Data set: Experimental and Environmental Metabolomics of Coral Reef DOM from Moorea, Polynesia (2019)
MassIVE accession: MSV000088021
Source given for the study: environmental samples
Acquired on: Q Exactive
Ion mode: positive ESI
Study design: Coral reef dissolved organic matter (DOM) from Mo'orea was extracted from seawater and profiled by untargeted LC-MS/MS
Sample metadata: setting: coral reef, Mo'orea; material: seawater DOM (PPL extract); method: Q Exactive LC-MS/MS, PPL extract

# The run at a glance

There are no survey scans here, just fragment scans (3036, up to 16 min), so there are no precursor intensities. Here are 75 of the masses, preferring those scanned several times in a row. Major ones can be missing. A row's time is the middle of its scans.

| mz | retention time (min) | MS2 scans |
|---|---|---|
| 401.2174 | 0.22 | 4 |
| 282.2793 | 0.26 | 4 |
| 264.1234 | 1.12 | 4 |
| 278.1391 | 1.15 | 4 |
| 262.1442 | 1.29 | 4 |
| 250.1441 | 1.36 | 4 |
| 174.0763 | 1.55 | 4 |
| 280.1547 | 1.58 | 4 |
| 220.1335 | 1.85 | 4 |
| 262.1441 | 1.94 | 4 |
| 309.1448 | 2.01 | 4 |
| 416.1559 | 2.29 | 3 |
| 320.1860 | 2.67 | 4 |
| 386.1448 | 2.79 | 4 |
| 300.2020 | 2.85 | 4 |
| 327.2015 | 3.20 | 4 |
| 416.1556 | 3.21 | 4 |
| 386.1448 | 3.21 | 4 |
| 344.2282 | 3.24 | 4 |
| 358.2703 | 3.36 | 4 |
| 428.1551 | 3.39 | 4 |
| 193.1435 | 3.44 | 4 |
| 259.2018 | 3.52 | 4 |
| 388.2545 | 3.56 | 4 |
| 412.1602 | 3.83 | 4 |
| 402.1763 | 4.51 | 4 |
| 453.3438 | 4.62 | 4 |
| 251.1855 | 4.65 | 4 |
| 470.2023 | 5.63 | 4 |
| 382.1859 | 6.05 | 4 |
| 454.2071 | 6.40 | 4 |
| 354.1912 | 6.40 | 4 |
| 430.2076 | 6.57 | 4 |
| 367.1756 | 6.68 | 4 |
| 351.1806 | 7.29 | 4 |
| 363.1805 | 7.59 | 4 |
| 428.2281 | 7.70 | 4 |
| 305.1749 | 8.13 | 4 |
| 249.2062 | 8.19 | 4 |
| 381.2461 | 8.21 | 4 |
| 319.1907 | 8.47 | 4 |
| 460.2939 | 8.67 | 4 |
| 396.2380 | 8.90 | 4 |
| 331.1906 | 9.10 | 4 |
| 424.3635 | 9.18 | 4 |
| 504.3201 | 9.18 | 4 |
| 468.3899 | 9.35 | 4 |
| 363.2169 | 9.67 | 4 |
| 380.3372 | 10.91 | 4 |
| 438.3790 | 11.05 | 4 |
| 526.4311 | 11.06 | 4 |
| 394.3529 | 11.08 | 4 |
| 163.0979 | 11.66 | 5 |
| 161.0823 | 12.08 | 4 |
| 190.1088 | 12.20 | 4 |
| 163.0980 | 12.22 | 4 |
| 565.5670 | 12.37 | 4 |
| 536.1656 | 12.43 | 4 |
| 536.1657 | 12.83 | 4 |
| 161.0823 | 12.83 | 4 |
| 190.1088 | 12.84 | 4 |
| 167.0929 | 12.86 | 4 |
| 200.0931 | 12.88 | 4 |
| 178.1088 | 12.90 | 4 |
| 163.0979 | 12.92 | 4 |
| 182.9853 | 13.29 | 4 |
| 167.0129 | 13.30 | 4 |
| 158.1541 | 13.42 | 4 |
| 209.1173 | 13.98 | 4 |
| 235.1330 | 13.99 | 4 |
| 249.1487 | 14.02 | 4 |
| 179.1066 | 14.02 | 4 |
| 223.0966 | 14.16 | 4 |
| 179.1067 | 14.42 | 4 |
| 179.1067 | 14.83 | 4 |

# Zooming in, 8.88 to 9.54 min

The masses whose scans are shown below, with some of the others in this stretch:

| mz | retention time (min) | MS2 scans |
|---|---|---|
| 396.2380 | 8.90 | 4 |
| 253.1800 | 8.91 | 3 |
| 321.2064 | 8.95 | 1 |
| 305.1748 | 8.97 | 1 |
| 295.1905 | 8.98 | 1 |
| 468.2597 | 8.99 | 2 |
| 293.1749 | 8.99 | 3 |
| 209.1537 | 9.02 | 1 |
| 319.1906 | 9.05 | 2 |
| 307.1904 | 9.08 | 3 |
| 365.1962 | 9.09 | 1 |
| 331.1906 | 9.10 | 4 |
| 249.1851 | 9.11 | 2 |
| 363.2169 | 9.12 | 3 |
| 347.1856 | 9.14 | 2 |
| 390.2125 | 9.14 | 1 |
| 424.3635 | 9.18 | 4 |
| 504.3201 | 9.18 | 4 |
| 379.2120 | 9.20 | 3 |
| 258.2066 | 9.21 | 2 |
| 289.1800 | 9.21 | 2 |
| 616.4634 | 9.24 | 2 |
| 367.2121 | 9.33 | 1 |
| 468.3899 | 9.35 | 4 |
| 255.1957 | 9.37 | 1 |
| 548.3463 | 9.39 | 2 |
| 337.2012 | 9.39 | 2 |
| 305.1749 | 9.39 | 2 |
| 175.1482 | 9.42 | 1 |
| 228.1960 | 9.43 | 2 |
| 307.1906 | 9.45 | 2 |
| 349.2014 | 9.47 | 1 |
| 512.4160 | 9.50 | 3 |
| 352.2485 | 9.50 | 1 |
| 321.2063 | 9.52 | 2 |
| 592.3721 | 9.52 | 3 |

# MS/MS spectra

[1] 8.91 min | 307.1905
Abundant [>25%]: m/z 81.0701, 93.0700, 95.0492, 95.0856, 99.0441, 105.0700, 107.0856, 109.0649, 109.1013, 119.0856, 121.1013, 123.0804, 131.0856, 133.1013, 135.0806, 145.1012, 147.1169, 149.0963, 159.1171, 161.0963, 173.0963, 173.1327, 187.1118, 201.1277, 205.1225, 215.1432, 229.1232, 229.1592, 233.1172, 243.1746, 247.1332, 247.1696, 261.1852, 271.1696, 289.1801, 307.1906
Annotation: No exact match. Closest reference: parthenolide, C=C1C(=O)OC2C1CCC(C)=CCCC1(C)OC21 ([M+H]+ 249.1485), shifted by +58.0419 (+C3H6O). That gives C18H26O4 ([M+H]+). The link is tentative.
Peak formulas, by exact mass: 81.0701 C6H9+ | 93.0700 C7H9+ | 95.0856 C7H11+ | 105.0700 C8H9+ | 107.0856 C8H11+ | 109.0649 C7H9O+ | 109.1013 C8H13+ | 119.0856 C9H11+ | 121.1013 C9H13+ | 123.0804 C8H11O+ | 131.0856 C10H11+ | 133.1013 C10H13+ | 145.1012 C11H13+ | 147.1169 C11H15+ | 149.0963 C10H13O+ | 159.1171 C12H15+ | 161.0963 C11H13O+ | 173.0963 C12H13O+ | 187.1118 C13H15O+ | 201.1277 C14H17O+ | 205.1225 C13H17O2+ | 215.1432 C15H19O+ (loss of C3H8O3) | 229.1232 C15H17O2+ | 229.1592 C16H21O+ (loss of C2H6O3) | 233.1172 C14H17O3+ (loss of C4H10O) | 243.1746 C17H23O+ (loss of CH2O2 + H2O) | 247.1332 C15H19O3+ (loss of C3H8O) | 247.1696 C16H23O2+ (loss of C2H4O2) | 261.1852 C17H25O2+ (loss of CH2O2) | 271.1696 C18H23O2+ (loss of 2 H2O) | 289.1801 C18H25O3+ (loss of H2O) | 307.1906 C18H27O4+ (precursor)

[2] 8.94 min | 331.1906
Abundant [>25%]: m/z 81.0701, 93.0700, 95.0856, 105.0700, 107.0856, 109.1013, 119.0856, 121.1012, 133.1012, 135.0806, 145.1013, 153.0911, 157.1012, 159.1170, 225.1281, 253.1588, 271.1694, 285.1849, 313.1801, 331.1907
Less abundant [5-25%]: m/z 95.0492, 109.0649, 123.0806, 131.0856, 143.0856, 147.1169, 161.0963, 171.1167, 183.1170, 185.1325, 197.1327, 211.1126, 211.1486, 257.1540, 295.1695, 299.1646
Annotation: The ion is C20H27O4+.
Peak formulas, by exact mass: 81.0701 C6H9+ | 93.0700 C7H9+ | 95.0492 C6H7O+ | 95.0856 C7H11+ | 105.0700 C8H9+ | 107.0856 C8H11+ | 109.0649 C7H9O+ | 109.1013 C8H13+ | 119.0856 C9H11+ | 121.1012 C9H13+ | 123.0806 C8H11O+ | 131.0856 C10H11+ | 133.1012 C10H13+ | 135.0806 C9H11O+ | 143.0856 C11H11+ | 145.1013 C11H13+ | 147.1169 C11H15+ | 153.0911 C9H13O2+ | 157.1012 C12H13+ | 159.1170 C12H15+ | 161.0963 C11H13O+ | 171.1167 C13H15+ | 183.1170 C14H15+ | 185.1325 C14H17+ | 197.1327 C15H17+ | 211.1126 C15H15O+ | 211.1486 C16H19+ | 225.1281 C16H17O+ | 253.1588 C18H21O+ (loss of C2H6O3) | 257.1540 C17H21O2+ (loss of C3H6O2) | 271.1694 C18H23O2+ (loss of C2H4O2) | 285.1849 C19H25O2+ (loss of CH2O2) | 295.1695 C20H23O2+ (loss of 2 H2O) | 299.1646 C19H23O3+ (loss of CH4O) | 313.1801 C20H25O3+ (loss of H2O) | 331.1907 C20H27O4+ (precursor)

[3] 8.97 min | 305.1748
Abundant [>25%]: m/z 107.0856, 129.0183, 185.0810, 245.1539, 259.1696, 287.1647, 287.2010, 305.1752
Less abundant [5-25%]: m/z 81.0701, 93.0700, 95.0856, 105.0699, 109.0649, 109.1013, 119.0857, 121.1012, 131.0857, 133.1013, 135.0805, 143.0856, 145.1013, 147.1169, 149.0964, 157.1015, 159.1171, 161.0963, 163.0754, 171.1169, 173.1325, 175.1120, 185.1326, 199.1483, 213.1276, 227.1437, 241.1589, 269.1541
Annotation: The ion is C18H25O4+.
Peak formulas, by exact mass: 81.0701 C6H9+ | 93.0700 C7H9+ | 95.0856 C7H11+ | 105.0699 C8H9+ | 107.0856 C8H11+ | 109.0649 C7H9O+ | 109.1013 C8H13+ | 119.0857 C9H11+ | 121.1012 C9H13+ | 129.0183 C5H5O4+ | 131.0857 C10H11+ | 133.1013 C10H13+ | 135.0805 C9H11O+ | 143.0856 C11H11+ | 145.1013 C11H13+ | 147.1169 C11H15+ | 149.0964 C10H13O+ | 157.1015 C12H13+ | 159.1171 C12H15+ | 161.0963 C11H13O+ | 163.0754 C10H11O2+ | 171.1169 C13H15+ | 173.1325 C13H17+ | 175.1120 C12H15O+ | 185.0810 C9H13O4+ | 185.1326 C14H17+ | 199.1483 C15H19+ | 213.1276 C15H17O+ (loss of C3H8O3) | 227.1437 C16H19O+ (loss of C2H6O3) | 241.1589 C17H21O+ (loss of CH2O2 + H2O) | 245.1539 C16H21O2+ (loss of C2H4O2) | 259.1696 C17H23O2+ (loss of CH2O2) | 269.1541 C18H21O2+ (loss of 2 H2O) | 287.1647 C18H23O3+ (loss of H2O) | 305.1752 C18H25O4+ (precursor)

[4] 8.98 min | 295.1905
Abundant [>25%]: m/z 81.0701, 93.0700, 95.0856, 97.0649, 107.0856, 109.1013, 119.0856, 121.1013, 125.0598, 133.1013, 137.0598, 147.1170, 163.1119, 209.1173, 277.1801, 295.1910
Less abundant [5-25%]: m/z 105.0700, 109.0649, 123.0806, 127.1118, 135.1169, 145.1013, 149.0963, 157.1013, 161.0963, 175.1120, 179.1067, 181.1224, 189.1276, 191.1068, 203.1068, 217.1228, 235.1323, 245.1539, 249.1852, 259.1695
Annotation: The ion is C17H27O4+.
Peak formulas, by exact mass: 81.0701 C6H9+ | 93.0700 C7H9+ | 95.0856 C7H11+ | 97.0649 C6H9O+ | 105.0700 C8H9+ | 107.0856 C8H11+ | 109.0649 C7H9O+ | 109.1013 C8H13+ | 119.0856 C9H11+ | 121.1013 C9H13+ | 123.0806 C8H11O+ | 125.0598 C7H9O2+ | 127.1118 C8H15O+ | 133.1013 C10H13+ | 135.1169 C10H15+ | 137.0598 C8H9O2+ | 145.1013 C11H13+ | 147.1170 C11H15+ | 149.0963 C10H13O+ | 157.1013 C12H13+ | 161.0963 C11H13O+ | 163.1119 C11H15O+ | 175.1120 C12H15O+ | 179.1067 C11H15O2+ | 181.1224 C11H17O2+ | 189.1276 C13H17O+ | 191.1068 C12H15O2+ | 209.1173 C12H17O3+ (loss of C5H10O) | 217.1228 C14H17O2+ | 235.1323 C14H19O3+ (loss of C3H8O) | 245.1539 C16H21O2+ | 249.1852 C16H25O2+ (loss of CH2O2) | 259.1695 C17H23O2+ (loss of 2 H2O) | 277.1801 C17H25O3+ (loss of H2O) | 295.1910 C17H27O4+ (precursor)

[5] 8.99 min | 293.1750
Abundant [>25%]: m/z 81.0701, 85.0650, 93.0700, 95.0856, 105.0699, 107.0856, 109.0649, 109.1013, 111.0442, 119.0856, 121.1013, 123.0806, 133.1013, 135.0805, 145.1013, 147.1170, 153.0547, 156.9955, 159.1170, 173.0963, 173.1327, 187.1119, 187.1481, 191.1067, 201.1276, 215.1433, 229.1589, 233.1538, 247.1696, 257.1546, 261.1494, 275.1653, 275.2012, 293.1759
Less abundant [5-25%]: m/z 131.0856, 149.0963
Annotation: The ion is C17H25O4+.
Peak formulas, by exact mass: 81.0701 C6H9+ | 85.0650 C5H9O+ | 93.0700 C7H9+ | 95.0856 C7H11+ | 105.0699 C8H9+ | 107.0856 C8H11+ | 109.0649 C7H9O+ | 109.1013 C8H13+ | 111.0442 C6H7O2+ | 119.0856 C9H11+ | 121.1013 C9H13+ | 123.0806 C8H11O+ | 131.0856 C10H11+ | 133.1013 C10H13+ | 135.0805 C9H11O+ | 145.1013 C11H13+ | 147.1170 C11H15+ | 149.0963 C10H13O+ | 153.0547 C8H9O3+ | 159.1170 C12H15+ | 173.0963 C12H13O+ | 173.1327 C13H17+ | 187.1119 C13H15O+ | 187.1481 C14H19+ | 191.1067 C12H15O2+ | 201.1276 C14H17O+ (loss of C3H8O3) | 215.1433 C15H19O+ (loss of C2H6O3) | 229.1589 C16H21O+ (loss of CH2O2 + H2O) | 233.1538 C15H21O2+ (loss of C2H4O2) | 247.1696 C16H23O2+ (loss of CH2O2) | 257.1546 C17H21O2+ (loss of 2 H2O) | 261.1494 C16H21O3+ (loss of CH4O) | 275.1653 C17H23O3+ (loss of H2O) | 293.1759 C17H25O4+ (precursor)

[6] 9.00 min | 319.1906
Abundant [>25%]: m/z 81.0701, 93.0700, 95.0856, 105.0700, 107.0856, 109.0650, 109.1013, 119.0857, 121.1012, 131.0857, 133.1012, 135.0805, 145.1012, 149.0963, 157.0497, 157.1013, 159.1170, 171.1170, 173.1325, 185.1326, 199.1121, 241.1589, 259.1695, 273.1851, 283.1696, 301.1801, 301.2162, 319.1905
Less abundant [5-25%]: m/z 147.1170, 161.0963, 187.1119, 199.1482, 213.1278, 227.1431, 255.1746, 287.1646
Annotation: The ion is C19H27O4+.
Peak formulas, by exact mass: 81.0701 C6H9+ | 93.0700 C7H9+ | 95.0856 C7H11+ | 105.0700 C8H9+ | 107.0856 C8H11+ | 109.0650 C7H9O+ | 109.1013 C8H13+ | 119.0857 C9H11+ | 121.1012 C9H13+ | 131.0857 C10H11+ | 133.1012 C10H13+ | 135.0805 C9H11O+ | 145.1012 C11H13+ | 147.1170 C11H15+ | 149.0963 C10H13O+ | 157.0497 C7H9O4+ | 157.1013 C12H13+ | 159.1170 C12H15+ | 161.0963 C11H13O+ | 171.1170 C13H15+ | 173.1325 C13H17+ | 185.1326 C14H17+ | 187.1119 C13H15O+ | 199.1121 C14H15O+ | 199.1482 C15H19+ | 213.1278 C15H17O+ | 227.1431 C16H19O+ (loss of C3H8O3) | 241.1589 C17H21O+ (loss of C2H6O3) | 255.1746 C18H23O+ (loss of CH2O2 + H2O) | 259.1695 C17H23O2+ (loss of C2H4O2) | 273.1851 C18H25O2+ (loss of CH2O2) | 283.1696 C19H23O2+ (loss of 2 H2O) | 287.1646 C18H23O3+ (loss of CH4O) | 301.1801 C19H25O3+ (loss of H2O) | 319.1905 C19H27O4+ (precursor)

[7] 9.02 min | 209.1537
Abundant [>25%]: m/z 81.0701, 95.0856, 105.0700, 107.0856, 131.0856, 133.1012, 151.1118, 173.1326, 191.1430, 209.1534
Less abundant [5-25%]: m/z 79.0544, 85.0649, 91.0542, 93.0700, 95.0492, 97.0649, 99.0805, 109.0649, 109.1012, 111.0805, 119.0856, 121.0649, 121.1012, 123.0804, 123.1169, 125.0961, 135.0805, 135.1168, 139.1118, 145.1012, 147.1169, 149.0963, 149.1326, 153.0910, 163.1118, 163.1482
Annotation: The ion is C13H21O2+.
Peak formulas, by exact mass: 79.0544 C6H7+ | 81.0701 C6H9+ | 85.0649 C5H9O+ | 91.0542 C7H7+ | 93.0700 C7H9+ | 95.0492 C6H7O+ | 95.0856 C7H11+ | 97.0649 C6H9O+ | 99.0805 C6H11O+ | 105.0700 C8H9+ | 107.0856 C8H11+ | 109.0649 C7H9O+ | 109.1012 C8H13+ | 111.0805 C7H11O+ (loss of C6H10O) | 119.0856 C9H11+ (loss of C4H10O2) | 121.0649 C8H9O+ (loss of C5H12O) | 121.1012 C9H13+ (loss of C4H8O2) | 123.0804 C8H11O+ (loss of C5H10O) | 123.1169 C9H15+ (loss of C4H6O2) | 125.0961 C8H13O+ (loss of C5H8O) | 131.0856 C10H11+ | 133.1012 C10H13+ (loss of C3H8O2) | 135.0805 C9H11O+ (loss of C4H10O) | 135.1168 C10H15+ (loss of C3H6O2) | 139.1118 C9H15O+ (loss of C4H6O) | 145.1012 C11H13+ | 147.1169 C11H15+ (loss of C2H6O2) | 149.0963 C10H13O+ (loss of C3H8O) | 149.1326 C11H17+ (loss of C2H4O2) | 151.1118 C10H15O+ (loss of C3H6O) | 153.0910 C9H13O2+ (loss of C4H8) | 163.1118 C11H15O+ (loss of C2H6O) | 163.1482 C12H19+ (loss of CH2O2) | 173.1326 C13H17+ (loss of 2 H2O) | 191.1430 C13H19O+ (loss of H2O) | 209.1534 C13H21O2+ (precursor)

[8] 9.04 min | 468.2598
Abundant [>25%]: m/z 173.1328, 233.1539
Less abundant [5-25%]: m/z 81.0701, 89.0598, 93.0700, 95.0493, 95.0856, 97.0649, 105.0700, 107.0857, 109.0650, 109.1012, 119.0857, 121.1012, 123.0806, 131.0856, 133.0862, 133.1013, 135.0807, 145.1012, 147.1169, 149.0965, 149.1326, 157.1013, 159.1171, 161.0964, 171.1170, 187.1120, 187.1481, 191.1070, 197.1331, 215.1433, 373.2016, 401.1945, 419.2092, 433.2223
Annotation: Ion C24H38NO8+, likely [M+NH4]+ of C24H34O8; structure open.
Peak formulas, by exact mass: 81.0701 C6H9+ | 89.0598 C4H9O2+ | 93.0700 C7H9+ | 95.0493 C6H7O+ | 95.0856 C7H11+ | 97.0649 C6H9O+ | 105.0700 C8H9+ | 107.0857 C8H11+ | 109.0650 C7H9O+ | 109.1012 C8H13+ | 119.0857 C9H11+ | 121.1012 C9H13+ | 123.0806 C8H11O+ | 131.0856 C10H11+ | 133.0862 C6H13O3+ | 133.1013 C10H13+ | 135.0807 C9H11O+ | 145.1012 C11H13+ | 147.1169 C11H15+ | 149.0965 C10H13O+ | 149.1326 C11H17+ | 157.1013 C12H13+ | 159.1171 C12H15+ | 161.0964 C11H13O+ | 171.1170 C13H15+ | 173.1328 C13H17+ | 187.1120 C13H15O+ | 187.1481 C14H19+ | 191.1070 C12H15O2+ | 197.1331 C15H17+ | 215.1433 C15H19O+ | 233.1539 C15H21O2+ | 373.2016 C22H29O5+ | 433.2223 C24H33O7+ (loss of H2O + NH3)

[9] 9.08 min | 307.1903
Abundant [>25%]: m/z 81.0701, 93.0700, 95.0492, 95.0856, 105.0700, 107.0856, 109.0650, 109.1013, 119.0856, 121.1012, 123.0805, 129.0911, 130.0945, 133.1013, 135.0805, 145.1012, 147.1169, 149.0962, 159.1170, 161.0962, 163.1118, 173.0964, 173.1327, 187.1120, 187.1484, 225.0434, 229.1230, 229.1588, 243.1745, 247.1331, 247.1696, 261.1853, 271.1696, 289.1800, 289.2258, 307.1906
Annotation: The ion is C18H27O4+.
Peak formulas, by exact mass: 81.0701 C6H9+ | 93.0700 C7H9+ | 95.0492 C6H7O+ | 95.0856 C7H11+ | 105.0700 C8H9+ | 107.0856 C8H11+ | 109.0650 C7H9O+ | 109.1013 C8H13+ | 119.0856 C9H11+ | 121.1012 C9H13+ | 123.0805 C8H11O+ | 129.0911 C7H13O2+ | 133.1013 C10H13+ | 135.0805 C9H11O+ | 145.1012 C11H13+ | 147.1169 C11H15+ | 149.0962 C10H13O+ | 159.1170 C12H15+ | 161.0962 C11H13O+ | 163.1118 C11H15O+ | 173.0964 C12H13O+ | 173.1327 C13H17+ | 187.1120 C13H15O+ | 187.1484 C14H19+ | 229.1230 C15H17O2+ | 229.1588 C16H21O+ (loss of C2H6O3) | 243.1745 C17H23O+ (loss of CH2O2 + H2O) | 247.1331 C15H19O3+ (loss of C3H8O) | 247.1696 C16H23O2+ (loss of C2H4O2) | 261.1853 C17H25O2+ (loss of CH2O2) | 271.1696 C18H23O2+ (loss of 2 H2O) | 289.1800 C18H25O3+ (loss of H2O) | 307.1906 C18H27O4+ (precursor)

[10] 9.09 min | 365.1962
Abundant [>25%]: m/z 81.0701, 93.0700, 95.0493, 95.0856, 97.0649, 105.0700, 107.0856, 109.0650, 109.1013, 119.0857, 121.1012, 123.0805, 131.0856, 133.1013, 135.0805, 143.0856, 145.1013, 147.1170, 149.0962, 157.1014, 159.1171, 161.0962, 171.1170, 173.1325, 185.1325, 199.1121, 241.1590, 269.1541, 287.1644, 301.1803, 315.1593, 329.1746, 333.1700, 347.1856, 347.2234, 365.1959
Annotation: The ion is C20H29O6+.
Peak formulas, by exact mass: 81.0701 C6H9+ | 93.0700 C7H9+ | 95.0493 C6H7O+ | 95.0856 C7H11+ | 97.0649 C6H9O+ | 105.0700 C8H9+ | 107.0856 C8H11+ | 109.0650 C7H9O+ | 109.1013 C8H13+ | 119.0857 C9H11+ | 121.1012 C9H13+ | 123.0805 C8H11O+ | 131.0856 C10H11+ | 133.1013 C10H13+ | 135.0805 C9H11O+ | 143.0856 C11H11+ | 145.1013 C11H13+ | 147.1170 C11H15+ | 149.0962 C10H13O+ | 157.1014 C12H13+ | 159.1171 C12H15+ | 161.0962 C11H13O+ | 171.1170 C13H15+ | 173.1325 C13H17+ | 185.1325 C14H17+ | 199.1121 C14H15O+ | 241.1590 C17H21O+ | 269.1541 C18H21O2+ | 287.1644 C18H23O3+ (loss of C2H6O3) | 301.1803 C19H25O3+ (loss of CH2O2 + H2O) | 315.1593 C19H23O4+ | 329.1746 C20H25O4+ (loss of 2 H2O) | 333.1700 C19H25O5+ (loss of CH4O) | 347.1856 C20H27O5+ (loss of H2O) | 365.1959 C20H29O6+ (precursor)

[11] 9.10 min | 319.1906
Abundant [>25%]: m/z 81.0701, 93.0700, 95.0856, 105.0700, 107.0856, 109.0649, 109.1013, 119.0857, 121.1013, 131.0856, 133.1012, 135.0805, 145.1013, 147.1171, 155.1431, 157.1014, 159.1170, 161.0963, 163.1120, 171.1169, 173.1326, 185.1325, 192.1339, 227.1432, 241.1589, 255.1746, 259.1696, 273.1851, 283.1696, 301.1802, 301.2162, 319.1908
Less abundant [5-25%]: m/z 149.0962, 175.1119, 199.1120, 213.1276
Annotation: The ion is C19H27O4+.
Peak formulas, by exact mass: 81.0701 C6H9+ | 93.0700 C7H9+ | 95.0856 C7H11+ | 105.0700 C8H9+ | 107.0856 C8H11+ | 109.0649 C7H9O+ | 109.1013 C8H13+ | 119.0857 C9H11+ | 121.1013 C9H13+ | 131.0856 C10H11+ | 133.1012 C10H13+ | 135.0805 C9H11O+ | 145.1013 C11H13+ | 147.1171 C11H15+ | 149.0962 C10H13O+ | 155.1431 C10H19O+ | 157.1014 C12H13+ | 159.1170 C12H15+ | 161.0963 C11H13O+ | 163.1120 C11H15O+ | 171.1169 C13H15+ | 173.1326 C13H17+ | 175.1119 C12H15O+ | 185.1325 C14H17+ | 199.1120 C14H15O+ | 213.1276 C15H17O+ | 227.1432 C16H19O+ (loss of C3H8O3) | 241.1589 C17H21O+ (loss of C2H6O3) | 255.1746 C18H23O+ (loss of CH2O2 + H2O) | 259.1696 C17H23O2+ (loss of C2H4O2) | 273.1851 C18H25O2+ (loss of CH2O2) | 283.1696 C19H23O2+ (loss of 2 H2O) | 301.1802 C19H25O3+ (loss of H2O) | 319.1908 C19H27O4+ (precursor)

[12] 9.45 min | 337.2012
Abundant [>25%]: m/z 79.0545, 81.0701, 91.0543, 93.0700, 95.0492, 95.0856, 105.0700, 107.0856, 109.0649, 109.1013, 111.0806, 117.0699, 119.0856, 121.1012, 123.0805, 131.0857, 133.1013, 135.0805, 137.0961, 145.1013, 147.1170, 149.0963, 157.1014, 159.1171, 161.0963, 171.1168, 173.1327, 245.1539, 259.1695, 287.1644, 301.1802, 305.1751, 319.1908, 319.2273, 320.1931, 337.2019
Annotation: The ion is C19H29O5+.
Peak formulas, by exact mass: 79.0545 C6H7+ | 81.0701 C6H9+ | 91.0543 C7H7+ | 93.0700 C7H9+ | 95.0492 C6H7O+ | 95.0856 C7H11+ | 105.0700 C8H9+ | 107.0856 C8H11+ | 109.0649 C7H9O+ | 109.1013 C8H13+ | 111.0806 C7H11O+ | 117.0699 C9H9+ | 119.0856 C9H11+ | 121.1012 C9H13+ | 123.0805 C8H11O+ | 131.0857 C10H11+ | 133.1013 C10H13+ | 135.0805 C9H11O+ | 137.0961 C9H13O+ | 145.1013 C11H13+ | 147.1170 C11H15+ | 149.0963 C10H13O+ | 157.1014 C12H13+ | 159.1171 C12H15+ | 161.0963 C11H13O+ | 171.1168 C13H15+ | 173.1327 C13H17+ | 245.1539 C16H21O2+ (loss of C3H8O3) | 259.1695 C17H23O2+ (loss of C2H6O3) | 287.1644 C18H23O3+ | 301.1802 C19H25O3+ (loss of 2 H2O) | 305.1751 C18H25O4+ (loss of CH4O) | 319.1908 C19H27O4+ (loss of H2O) | 337.2019 C19H29O5+ (precursor)

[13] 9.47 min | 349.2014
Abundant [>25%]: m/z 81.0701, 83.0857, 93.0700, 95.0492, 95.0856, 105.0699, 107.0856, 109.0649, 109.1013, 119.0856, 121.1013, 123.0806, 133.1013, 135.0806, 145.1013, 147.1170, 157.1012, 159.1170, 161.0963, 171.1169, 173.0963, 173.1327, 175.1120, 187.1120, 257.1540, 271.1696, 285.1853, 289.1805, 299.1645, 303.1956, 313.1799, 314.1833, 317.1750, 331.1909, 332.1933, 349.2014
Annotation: The ion is C20H29O5+.
Peak formulas, by exact mass: 81.0701 C6H9+ | 83.0857 C6H11+ | 93.0700 C7H9+ | 95.0492 C6H7O+ | 95.0856 C7H11+ | 105.0699 C8H9+ | 107.0856 C8H11+ | 109.0649 C7H9O+ | 109.1013 C8H13+ | 119.0856 C9H11+ | 121.1013 C9H13+ | 123.0806 C8H11O+ | 133.1013 C10H13+ | 135.0806 C9H11O+ | 145.1013 C11H13+ | 147.1170 C11H15+ | 157.1012 C12H13+ | 159.1170 C12H15+ | 161.0963 C11H13O+ | 171.1169 C13H15+ | 173.0963 C12H13O+ | 173.1327 C13H17+ | 175.1120 C12H15O+ | 187.1120 C13H15O+ | 257.1540 C17H21O2+ (loss of C3H8O3) | 271.1696 C18H23O2+ (loss of C2H6O3) | 285.1853 C19H25O2+ (loss of CH2O2 + H2O) | 289.1805 C18H25O3+ (loss of C2H4O2) | 299.1645 C19H23O3+ | 303.1956 C19H27O3+ (loss of CH2O2) | 313.1799 C20H25O3+ (loss of 2 H2O) | 317.1750 C19H25O4+ (loss of CH4O) | 331.1909 C20H27O4+ (loss of H2O) | 349.2014 C20H29O5+ (precursor)

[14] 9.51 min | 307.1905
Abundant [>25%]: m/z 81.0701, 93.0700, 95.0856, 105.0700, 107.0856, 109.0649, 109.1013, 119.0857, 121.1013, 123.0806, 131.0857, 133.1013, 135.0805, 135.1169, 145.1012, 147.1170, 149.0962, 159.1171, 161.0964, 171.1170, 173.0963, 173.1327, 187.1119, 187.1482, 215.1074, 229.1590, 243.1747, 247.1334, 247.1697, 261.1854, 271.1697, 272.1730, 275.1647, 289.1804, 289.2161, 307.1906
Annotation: Level 3: related to the [M+H]+ ion of parthenolide, C=C1C(=O)OC2C1CCC(C)=CCCC1(C)OC21, with +C3H6O (+58.0419 Da). So [M+H]+ of C18H26O4. Treat the relationship as a lead only.
Peak formulas, by exact mass: 81.0701 C6H9+ | 93.0700 C7H9+ | 95.0856 C7H11+ | 105.0700 C8H9+ | 107.0856 C8H11+ | 109.0649 C7H9O+ | 109.1013 C8H13+ | 119.0857 C9H11+ | 121.1013 C9H13+ | 123.0806 C8H11O+ | 131.0857 C10H11+ | 133.1013 C10H13+ | 145.1012 C11H13+ | 147.1170 C11H15+ | 149.0962 C10H13O+ | 159.1171 C12H15+ | 161.0964 C11H13O+ | 171.1170 C13H15+ | 173.0963 C12H13O+ | 187.1119 C13H15O+ | 187.1482 C14H19+ | 229.1590 C16H21O+ (loss of C2H6O3) | 243.1747 C17H23O+ (loss of CH2O2 + H2O) | 247.1334 C15H19O3+ (loss of C3H8O) | 247.1697 C16H23O2+ (loss of C2H4O2) | 261.1854 C17H25O2+ (loss of CH2O2) | 271.1697 C18H23O2+ (loss of 2 H2O) | 289.1804 C18H25O3+ (loss of H2O) | 307.1906 C18H27O4+ (precursor)

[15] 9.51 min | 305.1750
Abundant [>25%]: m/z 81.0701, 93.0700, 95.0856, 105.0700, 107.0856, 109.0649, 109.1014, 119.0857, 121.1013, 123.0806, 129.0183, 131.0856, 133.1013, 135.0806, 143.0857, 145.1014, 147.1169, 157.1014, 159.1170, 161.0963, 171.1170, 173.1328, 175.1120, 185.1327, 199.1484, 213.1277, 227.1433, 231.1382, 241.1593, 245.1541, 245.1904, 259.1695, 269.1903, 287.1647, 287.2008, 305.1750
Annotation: The ion is C18H25O4+.
Peak formulas, by exact mass: 81.0701 C6H9+ | 93.0700 C7H9+ | 95.0856 C7H11+ | 105.0700 C8H9+ | 107.0856 C8H11+ | 109.0649 C7H9O+ | 109.1014 C8H13+ | 119.0857 C9H11+ | 121.1013 C9H13+ | 123.0806 C8H11O+ | 129.0183 C5H5O4+ | 131.0856 C10H11+ | 133.1013 C10H13+ | 135.0806 C9H11O+ | 143.0857 C11H11+ | 145.1014 C11H13+ | 147.1169 C11H15+ | 157.1014 C12H13+ | 159.1170 C12H15+ | 161.0963 C11H13O+ | 171.1170 C13H15+ | 173.1328 C13H17+ | 175.1120 C12H15O+ | 185.1327 C14H17+ | 199.1484 C15H19+ | 213.1277 C15H17O+ (loss of C3H8O3) | 227.1433 C16H19O+ (loss of C2H6O3) | 231.1382 C15H19O2+ (loss of C3H6O2) | 241.1593 C17H21O+ (loss of CH2O2 + H2O) | 245.1541 C16H21O2+ (loss of C2H4O2) | 259.1695 C17H23O2+ (loss of CH2O2) | 287.1647 C18H23O3+ (loss of H2O) | 305.1750 C18H25O4+ (precursor)

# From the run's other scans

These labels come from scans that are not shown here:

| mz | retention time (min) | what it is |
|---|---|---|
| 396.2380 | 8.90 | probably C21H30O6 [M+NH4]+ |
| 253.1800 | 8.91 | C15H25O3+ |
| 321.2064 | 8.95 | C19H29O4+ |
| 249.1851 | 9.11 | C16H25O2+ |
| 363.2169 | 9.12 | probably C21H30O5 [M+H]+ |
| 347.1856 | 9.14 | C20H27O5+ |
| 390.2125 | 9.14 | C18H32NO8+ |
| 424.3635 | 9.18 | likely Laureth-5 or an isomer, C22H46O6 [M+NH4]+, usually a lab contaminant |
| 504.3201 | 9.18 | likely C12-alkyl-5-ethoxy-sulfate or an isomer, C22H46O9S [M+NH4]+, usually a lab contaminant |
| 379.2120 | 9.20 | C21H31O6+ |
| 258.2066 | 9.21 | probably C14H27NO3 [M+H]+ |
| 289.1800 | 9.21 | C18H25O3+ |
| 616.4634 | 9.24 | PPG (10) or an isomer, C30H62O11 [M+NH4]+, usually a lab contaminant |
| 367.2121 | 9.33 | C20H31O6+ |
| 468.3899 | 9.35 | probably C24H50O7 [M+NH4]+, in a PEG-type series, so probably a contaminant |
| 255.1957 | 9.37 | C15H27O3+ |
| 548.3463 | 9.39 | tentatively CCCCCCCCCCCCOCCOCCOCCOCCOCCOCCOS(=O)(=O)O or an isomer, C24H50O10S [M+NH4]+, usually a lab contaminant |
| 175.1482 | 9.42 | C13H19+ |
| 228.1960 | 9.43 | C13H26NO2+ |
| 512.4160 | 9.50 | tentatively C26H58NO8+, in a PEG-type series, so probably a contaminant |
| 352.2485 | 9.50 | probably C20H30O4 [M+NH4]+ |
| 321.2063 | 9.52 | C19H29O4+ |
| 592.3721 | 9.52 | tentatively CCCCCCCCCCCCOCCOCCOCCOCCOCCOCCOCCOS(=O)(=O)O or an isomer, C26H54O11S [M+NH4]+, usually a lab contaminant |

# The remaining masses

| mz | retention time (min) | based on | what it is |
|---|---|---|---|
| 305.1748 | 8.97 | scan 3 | C18H25O4+ |
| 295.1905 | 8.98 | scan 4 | C17H27O4+ |
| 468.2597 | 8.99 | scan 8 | probably C24H34O8 [M+NH4]+ |
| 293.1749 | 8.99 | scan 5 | C17H25O4+ |
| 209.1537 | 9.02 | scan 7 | C13H21O2+ |
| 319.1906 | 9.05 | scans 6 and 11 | C19H27O4+ |
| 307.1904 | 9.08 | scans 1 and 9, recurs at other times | probably C18H26O4 [M+H]+ (perhaps background, or a peak's tail) |
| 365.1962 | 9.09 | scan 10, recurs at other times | C20H29O6+ (perhaps background, or a peak's tail) |
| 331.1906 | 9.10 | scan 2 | C20H27O4+ |
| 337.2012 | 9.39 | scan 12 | C19H29O5+ |
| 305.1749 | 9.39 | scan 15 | C18H25O4+ |
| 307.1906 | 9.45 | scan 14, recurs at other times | probably C18H26O4 [M+H]+ (perhaps background, or a peak's tail) |
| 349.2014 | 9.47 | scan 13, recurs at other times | C20H29O5+ (perhaps background, or a peak's tail) |